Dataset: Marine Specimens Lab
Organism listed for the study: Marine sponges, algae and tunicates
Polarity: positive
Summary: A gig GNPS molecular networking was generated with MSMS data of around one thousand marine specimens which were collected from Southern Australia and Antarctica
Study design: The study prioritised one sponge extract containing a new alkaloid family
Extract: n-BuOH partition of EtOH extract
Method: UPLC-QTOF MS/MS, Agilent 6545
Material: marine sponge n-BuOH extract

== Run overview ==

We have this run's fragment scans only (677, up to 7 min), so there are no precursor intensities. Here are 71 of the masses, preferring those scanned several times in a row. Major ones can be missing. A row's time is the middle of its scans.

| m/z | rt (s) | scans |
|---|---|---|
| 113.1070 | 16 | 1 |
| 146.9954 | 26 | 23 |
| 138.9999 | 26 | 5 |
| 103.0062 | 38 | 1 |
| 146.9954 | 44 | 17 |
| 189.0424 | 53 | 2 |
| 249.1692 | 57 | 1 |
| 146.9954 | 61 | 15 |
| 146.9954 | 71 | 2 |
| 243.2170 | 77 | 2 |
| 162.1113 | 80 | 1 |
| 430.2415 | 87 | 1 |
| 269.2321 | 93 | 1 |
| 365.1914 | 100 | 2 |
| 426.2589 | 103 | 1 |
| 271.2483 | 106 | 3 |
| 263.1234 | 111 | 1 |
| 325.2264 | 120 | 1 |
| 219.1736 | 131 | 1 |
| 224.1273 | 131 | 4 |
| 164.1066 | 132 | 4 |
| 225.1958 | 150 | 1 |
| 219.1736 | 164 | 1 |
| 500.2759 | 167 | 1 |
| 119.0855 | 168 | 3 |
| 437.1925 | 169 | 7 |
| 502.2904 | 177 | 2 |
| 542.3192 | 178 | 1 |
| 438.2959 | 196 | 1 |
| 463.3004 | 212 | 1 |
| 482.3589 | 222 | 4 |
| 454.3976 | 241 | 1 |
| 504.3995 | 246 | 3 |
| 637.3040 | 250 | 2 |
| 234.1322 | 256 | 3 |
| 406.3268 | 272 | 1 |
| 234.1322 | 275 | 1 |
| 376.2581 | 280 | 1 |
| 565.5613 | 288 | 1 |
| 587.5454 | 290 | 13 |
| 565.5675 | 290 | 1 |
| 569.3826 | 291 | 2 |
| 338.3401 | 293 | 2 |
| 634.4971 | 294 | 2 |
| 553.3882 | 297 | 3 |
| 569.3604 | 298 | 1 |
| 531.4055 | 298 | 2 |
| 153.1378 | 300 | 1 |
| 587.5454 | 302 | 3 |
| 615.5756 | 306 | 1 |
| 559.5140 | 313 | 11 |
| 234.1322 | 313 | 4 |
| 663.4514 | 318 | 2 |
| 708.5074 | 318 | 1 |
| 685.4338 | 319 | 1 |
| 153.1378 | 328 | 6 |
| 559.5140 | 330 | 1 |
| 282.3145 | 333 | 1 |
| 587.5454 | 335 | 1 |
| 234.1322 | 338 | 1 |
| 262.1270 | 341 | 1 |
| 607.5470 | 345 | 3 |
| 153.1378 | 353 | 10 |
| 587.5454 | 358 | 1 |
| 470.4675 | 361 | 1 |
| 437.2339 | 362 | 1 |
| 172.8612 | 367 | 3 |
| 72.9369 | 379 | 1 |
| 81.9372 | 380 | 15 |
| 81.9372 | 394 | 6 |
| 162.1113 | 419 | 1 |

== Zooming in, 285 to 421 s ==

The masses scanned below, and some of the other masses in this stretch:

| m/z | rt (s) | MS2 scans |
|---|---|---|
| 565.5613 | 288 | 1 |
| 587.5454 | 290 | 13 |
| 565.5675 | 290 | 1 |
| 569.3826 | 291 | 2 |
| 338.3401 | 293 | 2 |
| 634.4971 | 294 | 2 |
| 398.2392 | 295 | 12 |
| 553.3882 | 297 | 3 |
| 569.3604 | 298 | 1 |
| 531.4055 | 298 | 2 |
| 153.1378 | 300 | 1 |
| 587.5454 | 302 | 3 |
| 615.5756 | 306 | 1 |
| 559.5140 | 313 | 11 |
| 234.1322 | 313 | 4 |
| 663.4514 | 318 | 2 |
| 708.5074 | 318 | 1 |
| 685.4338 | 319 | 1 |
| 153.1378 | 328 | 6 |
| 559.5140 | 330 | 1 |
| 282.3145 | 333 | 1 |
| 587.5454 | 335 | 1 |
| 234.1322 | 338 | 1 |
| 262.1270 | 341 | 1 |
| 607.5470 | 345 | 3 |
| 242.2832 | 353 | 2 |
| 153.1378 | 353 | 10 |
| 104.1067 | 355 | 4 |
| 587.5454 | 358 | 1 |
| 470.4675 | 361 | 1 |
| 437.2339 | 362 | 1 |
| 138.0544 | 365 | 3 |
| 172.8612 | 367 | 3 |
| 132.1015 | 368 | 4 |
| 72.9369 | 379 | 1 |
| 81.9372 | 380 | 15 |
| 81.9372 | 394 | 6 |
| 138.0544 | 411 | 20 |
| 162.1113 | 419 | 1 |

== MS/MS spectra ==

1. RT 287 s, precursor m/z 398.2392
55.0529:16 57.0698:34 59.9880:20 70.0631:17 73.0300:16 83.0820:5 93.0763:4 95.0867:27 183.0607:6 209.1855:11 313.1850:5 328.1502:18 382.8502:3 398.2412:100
C21H33N3NaO3+; most likely C21H33N3O3 as [M+Na]+. No structure assigned. Another ion of the same compound would help confirm this. (p = 0.77).
Assigned peaks:
- 398.2412 C21H33N3NaO3+ (precursor)
- 95.0867 C7H11+
- 57.0698 C4H9+
- 55.0529 C4H7+

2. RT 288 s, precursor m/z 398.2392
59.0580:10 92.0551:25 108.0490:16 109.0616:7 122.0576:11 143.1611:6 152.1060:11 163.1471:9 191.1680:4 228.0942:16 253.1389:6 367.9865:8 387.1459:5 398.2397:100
Tentative composition C21H33N3NaO3+. Another ion of the same compound would help confirm this.

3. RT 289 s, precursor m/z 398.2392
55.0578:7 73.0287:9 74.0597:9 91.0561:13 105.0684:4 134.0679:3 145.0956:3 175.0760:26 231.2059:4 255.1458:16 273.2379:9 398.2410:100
Tentative composition C21H33N3NaO3+. Another ion of the same compound would help confirm this. (p = 0.71).
Assigned peaks:
- 398.2410 C21H33N3NaO3+ (precursor)
- 255.1458 C14H20N2NaO+ (C7H13NO2 lost)
- 175.0760 C11H11O2+
- 145.0956 C6H13N2O2+
- 134.0679 C5H9N3Na+
- 74.0597 C3H8NO+
- 73.0287 C3H5O2+

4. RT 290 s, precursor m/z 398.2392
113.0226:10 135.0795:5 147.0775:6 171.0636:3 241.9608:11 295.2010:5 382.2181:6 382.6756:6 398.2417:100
C21H33N3NaO3+; most likely C21H33N3O3 as [M+Na]+. No structure assigned. Another ion of the same compound would help confirm this. (p = 0.70).
Assigned peaks:
- 398.2417 C21H33N3NaO3+ (precursor)
- 135.0795 C9H11O+
- 113.0226 C5H5O3+

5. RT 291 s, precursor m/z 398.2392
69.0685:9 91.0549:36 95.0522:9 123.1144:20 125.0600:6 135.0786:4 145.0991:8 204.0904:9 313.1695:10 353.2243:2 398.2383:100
Fragments with one fitting formula: 91.0549 C7H7+, 69.0685 C5H9+. Often a marker: 91.0549 (benzyl or tropylium); isomers are possible. Formula: undetermined. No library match.

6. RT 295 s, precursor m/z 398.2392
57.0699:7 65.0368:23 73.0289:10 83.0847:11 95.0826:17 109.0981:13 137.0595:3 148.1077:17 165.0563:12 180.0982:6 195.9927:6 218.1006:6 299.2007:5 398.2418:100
Fragments with one fitting formula: 83.0847 C6H11+, 73.0289 C3H5O2+, 57.0699 C4H9+. Formula: undetermined. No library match.

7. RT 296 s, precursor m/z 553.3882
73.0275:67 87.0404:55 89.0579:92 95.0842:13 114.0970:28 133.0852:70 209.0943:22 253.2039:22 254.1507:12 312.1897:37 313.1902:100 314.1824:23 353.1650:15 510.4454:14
Tentative composition C30H58NaO5S+. This scan alone may not settle the call.

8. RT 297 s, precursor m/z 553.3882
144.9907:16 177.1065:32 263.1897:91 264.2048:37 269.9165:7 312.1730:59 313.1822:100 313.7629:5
Tentative composition C30H58NaO5S+. This scan alone may not settle the call. (p = 0.69).
Chance of each structure for C30H58O5S [M+Na]+:
- Didodecyl 3,3'-sulphinylbispropionate, CCCCCCCCCCCCOC(=O)CC[S+]([O-])CCC(=O)OCCCCCCCCCCCC, p=0.24
- not listed, p=0.76

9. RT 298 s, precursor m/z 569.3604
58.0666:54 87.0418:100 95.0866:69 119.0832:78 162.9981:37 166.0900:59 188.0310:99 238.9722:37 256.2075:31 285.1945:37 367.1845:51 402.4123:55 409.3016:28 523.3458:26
The ion is C30H58KO5S+. Another ion of the same compound would help confirm this. Some main peaks are unassigned, so the spectrum may be mixed.

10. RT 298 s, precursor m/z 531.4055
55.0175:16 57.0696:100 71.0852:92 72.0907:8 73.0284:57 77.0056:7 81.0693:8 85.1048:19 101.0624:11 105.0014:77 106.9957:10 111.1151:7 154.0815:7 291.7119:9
[M+H]+ of C30H58O5S; probably CCCCCCCCCCCCOC(=O)CCSCCC(=O)OCCCCCCC(O)CCCCC or a near isomer. (p = 0.82). Likely class: Carboxylic acids and derivatives.
Assigned peaks:
- 105.0014 C3H5O2S+
- 81.0693 C6H9+
- 77.0056 C2H5OS+
- 73.0284 C3H5O2+
- 71.0852 C5H11+
- 57.0696 C4H9+
- 55.0175 C3H3O+

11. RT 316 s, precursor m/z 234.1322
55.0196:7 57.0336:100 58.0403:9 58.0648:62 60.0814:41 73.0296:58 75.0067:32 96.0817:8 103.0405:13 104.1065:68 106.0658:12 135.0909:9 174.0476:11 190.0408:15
The ion is C10H20NO5+. (p = 1.00).
Assigned peaks:
- 106.0658 C7H8N+
- 104.1065 C5H14NO+ (C5H6O4 lost)
- 96.0817 C6H10N+ (C4H10O5 lost)
- 75.0067 C2H3O3+ (C8H17NO2 lost)
- 73.0296 C3H5O2+ (C7H15NO3 lost)
- 60.0814 C3H10N+ (C7H10O5 lost)
- 58.0648 C3H8N+ (C7H12O5 lost)
- 57.0336 C3H5O+ (C7H15NO4 lost)
Chance of each structure:
- C[N+](C)(C)CCOC(=O)C(O)CCC(=O)O as [M]+ (in silico), p=0.09
- Hydroxypropionylcarnitine, C[N+](C)(C)CC(CC(=O)[O-])OC(=O)CCO as [M+H]+, p=0.06
- not listed, p=0.85

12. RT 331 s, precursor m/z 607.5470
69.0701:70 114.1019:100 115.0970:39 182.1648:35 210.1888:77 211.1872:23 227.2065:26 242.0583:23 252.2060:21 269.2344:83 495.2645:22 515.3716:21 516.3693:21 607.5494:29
Fragments with one fitting formula: 69.0701 C5H9+. Formula: undetermined. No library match.

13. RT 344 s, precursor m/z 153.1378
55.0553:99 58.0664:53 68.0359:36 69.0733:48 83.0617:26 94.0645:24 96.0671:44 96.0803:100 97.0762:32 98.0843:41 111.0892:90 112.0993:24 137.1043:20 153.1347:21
The ion is C9H17N2+. (p = 1.00). Likely class: Azepanes.
Assigned peaks:
- 97.0762 C5H9N2+ (C4H8 lost)
- 96.0803 C6H10N+ (C3H7N lost)
- 94.0645 C6H8N+ (C3H9N lost)
- 83.0617 C4H7N2+ (C5H10 lost)
- 58.0664 C3H8N+ (C6H9N lost)
- 55.0553 C4H7+ (C5H10N2 lost)

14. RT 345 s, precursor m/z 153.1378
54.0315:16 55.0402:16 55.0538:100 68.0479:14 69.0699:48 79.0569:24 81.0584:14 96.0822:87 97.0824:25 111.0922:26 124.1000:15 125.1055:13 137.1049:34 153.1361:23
Level 3: C9H16N2 | [M+H]+ | 1,8-Diazabicyclo[5.4.0]undec-7-ene or isomer | C1CCC2=NCCCN2CC1. Class: Azepanes.
Assigned peaks:
- 111.0922 C6H11N2+ (C3H6 lost)
- 96.0822 C6H10N+ (C3H7N lost)
- 69.0699 C5H9+ (C4H8N2 lost)
- 68.0479 C4H6N+ (C5H11N lost)
- 55.0538 C4H7+ (C5H10N2 lost)

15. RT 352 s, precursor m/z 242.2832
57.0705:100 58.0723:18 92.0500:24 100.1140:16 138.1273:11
The ion is C16H36N+. (p = 1.00). Likely class: Organonitrogen compounds.
Assigned peaks:
- 57.0705 C4H9+ (C12H27N lost)

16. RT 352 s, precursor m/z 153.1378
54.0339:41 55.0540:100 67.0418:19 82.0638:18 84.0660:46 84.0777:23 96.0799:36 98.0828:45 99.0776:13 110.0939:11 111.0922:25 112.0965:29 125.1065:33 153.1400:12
The ion is C9H17N2+. (p = 0.99). Likely class: Azepanes.
Assigned peaks:
- 153.1400 C9H17N2+ (precursor)
- 125.1065 C7H13N2+ (C2H4 lost)
- 111.0922 C6H11N2+ (C3H6 lost)
- 96.0799 C6H10N+ (C3H7N lost)
- 82.0638 C5H8N+ (C4H9N lost)
- 55.0540 C4H7+ (C5H10N2 lost)
- 54.0339 C3H4N+ (C6H13N lost)

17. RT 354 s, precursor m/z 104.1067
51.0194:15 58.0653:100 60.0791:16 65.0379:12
The ion is C5H14NO+. (p = 1.00). Likely class: Organonitrogen compounds.
Assigned peaks:
- 58.0653 C3H8N+ (C2H6O lost)

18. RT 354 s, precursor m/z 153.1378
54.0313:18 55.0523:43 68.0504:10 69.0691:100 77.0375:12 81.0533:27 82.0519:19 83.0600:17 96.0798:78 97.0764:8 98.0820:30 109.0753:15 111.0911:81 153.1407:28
[M+H]+ of C9H16N2. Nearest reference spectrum 1,8-Diazabicyclo[5.4.0]undec-7-ene, C1CCC2=NCCCN2CC1; the fit is partial, so an isomer is as likely. Class: Organoheterocyclic compounds / Azepanes.
Assigned peaks:
- 111.0911 C6H11N2+ (C3H6 lost)
- 109.0753 C6H9N2+ (C3H8 lost)
- 97.0764 C5H9N2+ (C4H8 lost)
- 96.0798 C6H10N+ (C3H7N lost)
- 83.0600 C4H7N2+ (C5H10 lost)
- 69.0691 C5H9+ (C4H8N2 lost)
- 68.0504 C4H6N+ (C5H11N lost)

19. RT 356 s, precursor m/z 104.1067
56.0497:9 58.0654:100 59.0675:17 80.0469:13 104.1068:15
The ion is C5H14NO+. (p = 1.00). Likely class: Organonitrogen compounds.
Assigned peaks:
- 104.1068 C5H14NO+ (precursor)
- 58.0654 C3H8N+ (C2H6O lost)
- 56.0497 C3H6N+

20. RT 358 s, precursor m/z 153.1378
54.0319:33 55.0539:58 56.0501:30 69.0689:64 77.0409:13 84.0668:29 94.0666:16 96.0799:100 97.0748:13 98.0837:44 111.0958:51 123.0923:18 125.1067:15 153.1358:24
Tentative: 1,8-Diazabicyclo[5.4.0]undec-7-ene (C9H16N2, [M+H]+), C1CCC2=NCCCN2CC1, or a close isomer. Class: Organoheterocyclic compounds > Azepanes.
Assigned peaks:
- 125.1067 C7H13N2+ (C2H4 lost)
- 123.0923 C7H11N2+ (C2H6 lost)
- 97.0748 C5H9N2+ (C4H8 lost)
- 96.0799 C6H10N+ (C3H7N lost)
- 69.0689 C5H9+ (C4H8N2 lost)
- 56.0501 C3H6N+ (C6H11N lost)
- 55.0539 C4H7+ (C5H10N2 lost)

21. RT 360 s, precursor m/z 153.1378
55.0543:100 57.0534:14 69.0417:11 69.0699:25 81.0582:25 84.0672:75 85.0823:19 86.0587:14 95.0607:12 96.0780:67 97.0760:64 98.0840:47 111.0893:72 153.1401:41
The ion is C9H17N2+. (p = 1.00). Likely class: Azepanes.
Assigned peaks:
- 153.1401 C9H17N2+ (precursor)
- 97.0760 C5H9N2+ (C4H8 lost)
- 95.0607 C5H7N2+ (C4H10 lost)
- 69.0699 C5H9+ (C4H8N2 lost)
- 55.0543 C4H7+ (C5H10N2 lost)

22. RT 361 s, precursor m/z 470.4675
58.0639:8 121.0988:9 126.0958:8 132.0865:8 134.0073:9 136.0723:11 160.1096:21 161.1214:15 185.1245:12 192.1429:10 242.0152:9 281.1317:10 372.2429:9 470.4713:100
Fragments with one fitting formula: 58.0639 C3H8N+. Formula: undetermined. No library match.

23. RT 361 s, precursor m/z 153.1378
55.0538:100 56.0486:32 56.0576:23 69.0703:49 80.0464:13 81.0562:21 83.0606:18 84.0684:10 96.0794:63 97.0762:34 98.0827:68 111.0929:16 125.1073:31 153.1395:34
[M+H]+ of C9H16N2. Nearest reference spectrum 1,8-Diazabicyclo[5.4.0]undec-7-ene, C1CCC2=NCCCN2CC1; the fit is partial, so an isomer is as likely. Belongs to Organoheterocyclic compounds > Azepanes.
Assigned peaks:
- 153.1395 C9H17N2+ (precursor)
- 125.1073 C7H13N2+ (C2H4 lost)
- 111.0929 C6H11N2+ (C3H6 lost)
- 97.0762 C5H9N2+ (C4H8 lost)
- 96.0794 C6H10N+ (C3H7N lost)
- 83.0606 C4H7N2+ (C5H10 lost)
- 69.0703 C5H9+ (C4H8N2 lost)
- 56.0486 C3H6N+ (C6H11N lost)
- 55.0538 C4H7+ (C5H10N2 lost)

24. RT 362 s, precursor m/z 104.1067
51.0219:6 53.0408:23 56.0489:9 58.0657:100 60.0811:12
The ion is C5H14NO+. (p = 1.00). Likely class: Organonitrogen compounds.
Assigned peaks:
- 60.0811 C3H10N+ (C2H4O lost)
- 58.0657 C3H8N+ (C2H6O lost)
- 56.0489 C3H6N+

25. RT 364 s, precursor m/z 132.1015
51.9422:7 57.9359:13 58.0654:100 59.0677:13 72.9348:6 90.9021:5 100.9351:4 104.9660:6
C6H14NO2+; most likely C6H13NO2 as [M+H]+. No structure assigned. (p = 0.93).
Assigned peaks:
- 58.0654 C3H8N+ (C3H6O2 lost)

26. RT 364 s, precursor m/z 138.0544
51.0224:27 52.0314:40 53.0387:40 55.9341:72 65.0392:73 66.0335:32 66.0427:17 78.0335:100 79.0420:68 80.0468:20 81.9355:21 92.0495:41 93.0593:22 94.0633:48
The ion is C7H8NO2+. (p = 1.00). Likely class: Pyridines and derivatives.
Assigned peaks:
- 92.0495 C6H6N+ (CH2O2 lost)
- 78.0335 C5H4N+ (C2H4O2 lost)
- 66.0335 C4H4N+ (C3H4O2 lost)
- 65.0392 C5H5+ (C2H3NO2 lost)
- 53.0387 C4H5+ (C3H3NO2 lost)
- 51.0224 C4H3+ (C3H5NO2 lost)

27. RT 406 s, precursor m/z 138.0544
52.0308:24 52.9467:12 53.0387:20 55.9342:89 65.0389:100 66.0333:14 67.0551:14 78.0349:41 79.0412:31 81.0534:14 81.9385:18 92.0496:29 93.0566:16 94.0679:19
The ion is C7H8NO2+. (p = 1.00). Likely class: Pyridines and derivatives.
Assigned peaks:
- 92.0496 C6H6N+ (CH2O2 lost)
- 78.0349 C5H4N+ (C2H4O2 lost)
- 67.0551 C5H7+ (C2HNO2 lost)
- 66.0333 C4H4N+ (C3H4O2 lost)
- 65.0389 C5H5+ (C2H3NO2 lost)
- 53.0387 C4H5+ (C3H3NO2 lost)

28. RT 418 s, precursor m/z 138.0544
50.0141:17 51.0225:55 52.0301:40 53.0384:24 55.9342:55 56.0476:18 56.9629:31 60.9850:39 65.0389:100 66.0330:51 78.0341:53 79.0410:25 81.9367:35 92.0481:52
The ion is C7H8NO2+. (p = 1.00). Likely class: Pyridines and derivatives.
Assigned peaks:
- 92.0481 C6H6N+ (CH2O2 lost)
- 78.0341 C5H4N+ (C2H4O2 lost)
- 66.0330 C4H4N+ (C3H4O2 lost)
- 65.0389 C5H5+ (C2H3NO2 lost)
- 53.0384 C4H5+ (C3H3NO2 lost)
- 51.0225 C4H3+ (C3H5NO2 lost)

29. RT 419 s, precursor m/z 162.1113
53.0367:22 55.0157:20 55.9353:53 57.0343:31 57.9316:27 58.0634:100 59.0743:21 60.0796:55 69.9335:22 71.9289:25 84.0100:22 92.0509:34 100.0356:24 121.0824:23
Tentative composition C7H16NO3+. Some main peaks are unassigned, so the spectrum may be mixed.

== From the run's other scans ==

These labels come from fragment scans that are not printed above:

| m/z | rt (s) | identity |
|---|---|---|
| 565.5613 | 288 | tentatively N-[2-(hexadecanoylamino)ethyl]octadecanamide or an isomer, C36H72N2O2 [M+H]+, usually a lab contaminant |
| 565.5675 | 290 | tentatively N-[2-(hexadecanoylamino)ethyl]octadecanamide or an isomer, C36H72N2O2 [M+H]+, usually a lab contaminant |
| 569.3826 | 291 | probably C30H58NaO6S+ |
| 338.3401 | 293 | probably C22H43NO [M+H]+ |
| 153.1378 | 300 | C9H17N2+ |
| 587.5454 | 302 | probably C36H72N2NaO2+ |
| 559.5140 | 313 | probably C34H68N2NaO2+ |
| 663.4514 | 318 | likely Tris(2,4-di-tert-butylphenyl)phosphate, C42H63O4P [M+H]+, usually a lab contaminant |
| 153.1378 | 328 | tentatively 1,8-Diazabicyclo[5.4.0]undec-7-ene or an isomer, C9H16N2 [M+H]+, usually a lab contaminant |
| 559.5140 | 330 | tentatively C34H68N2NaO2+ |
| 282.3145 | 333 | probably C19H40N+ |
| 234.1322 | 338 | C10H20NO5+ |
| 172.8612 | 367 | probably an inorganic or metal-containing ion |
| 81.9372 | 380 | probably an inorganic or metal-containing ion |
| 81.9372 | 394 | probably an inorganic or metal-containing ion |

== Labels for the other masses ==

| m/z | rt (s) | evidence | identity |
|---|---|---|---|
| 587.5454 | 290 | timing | probably [M+Na]+ of the molecule that gives 565.5613 (tentatively N-[2-(hexadecanoylamino)ethyl]octadecanamide or an isomer), usually a lab contaminant |
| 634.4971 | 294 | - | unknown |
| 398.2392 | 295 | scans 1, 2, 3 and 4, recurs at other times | probably C21H33N3O3 [M+Na]+ (perhaps background, or a peak's tail) |
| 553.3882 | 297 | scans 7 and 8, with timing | probably [M+Na]+ of the molecule that gives 531.4055 (likely CCCCCCCCCCCCOC(=O)CCSCCC(=O)OCCCCCCC(O)CCCCC or an isomer), usually a lab contaminant |
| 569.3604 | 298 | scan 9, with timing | probably [M+K]+ of the molecule that gives 531.4055 (likely CCCCCCCCCCCCOC(=O)CCSCCC(=O)OCCCCCCC(O)CCCCC or an isomer), usually a lab contaminant |
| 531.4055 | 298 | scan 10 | likely CCCCCCCCCCCCOC(=O)CCSCCC(=O)OCCCCCCC(O)CCCCC or an isomer, C30H58O5S [M+H]+, usually a lab contaminant |
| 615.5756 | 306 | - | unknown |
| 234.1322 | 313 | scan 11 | C10H20NO5+ |
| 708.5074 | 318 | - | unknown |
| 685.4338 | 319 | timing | probably [M+Na]+ of the molecule that gives 663.4514 (likely Tris(2,4-di-tert-butylphenyl)phosphate), usually a lab contaminant |
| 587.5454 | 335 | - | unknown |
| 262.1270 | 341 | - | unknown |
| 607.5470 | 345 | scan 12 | unknown |
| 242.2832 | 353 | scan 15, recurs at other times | C16H36N+ (perhaps background, or a peak's tail) |
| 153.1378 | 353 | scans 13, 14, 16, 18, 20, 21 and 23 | tentatively 1,8-Diazabicyclo[5.4.0]undec-7-ene or an isomer, C9H16N2 [M+H]+, usually a lab contaminant |
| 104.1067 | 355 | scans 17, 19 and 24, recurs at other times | C5H14NO+ (perhaps background, or a peak's tail) |
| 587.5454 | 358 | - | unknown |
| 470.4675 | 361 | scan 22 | unknown |
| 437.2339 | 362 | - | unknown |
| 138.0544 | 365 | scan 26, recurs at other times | C7H8NO2+ (perhaps background, or a peak's tail) |
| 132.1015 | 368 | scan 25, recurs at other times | probably C6H13NO2 [M+H]+ (perhaps background, or a peak's tail) |
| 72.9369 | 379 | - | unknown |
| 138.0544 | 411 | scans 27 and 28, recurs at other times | C7H8NO2+ (perhaps background, or a peak's tail) |
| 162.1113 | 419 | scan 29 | tentatively C7H16NO3+ (the spectrum may be mixed) |

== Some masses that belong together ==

- At 288 s, 2 masses probably come from one molecule, tentatively N-[2-(hexadecanoylamino)ethyl]octadecanamide or an isomer (C36H72N2O2), usually a lab contaminant: 565.5613 [M+H]+ and 587.5454 [M+Na]+.
- At 298 s, 3 masses probably come from one molecule, likely CCCCCCCCCCCCOC(=O)CCSCCC(=O)OCCCCCCC(O)CCCCC or an isomer (C30H58O5S), usually a lab contaminant: 531.4055 [M+H]+, 553.3882 [M+Na]+ and 569.3604 [M+K]+.
- At 318 s, 2 masses probably come from one molecule, likely Tris(2,4-di-tert-butylphenyl)phosphate (C42H63O4P), usually a lab contaminant: 663.4514 [M+H]+ and 685.4338 [M+Na]+.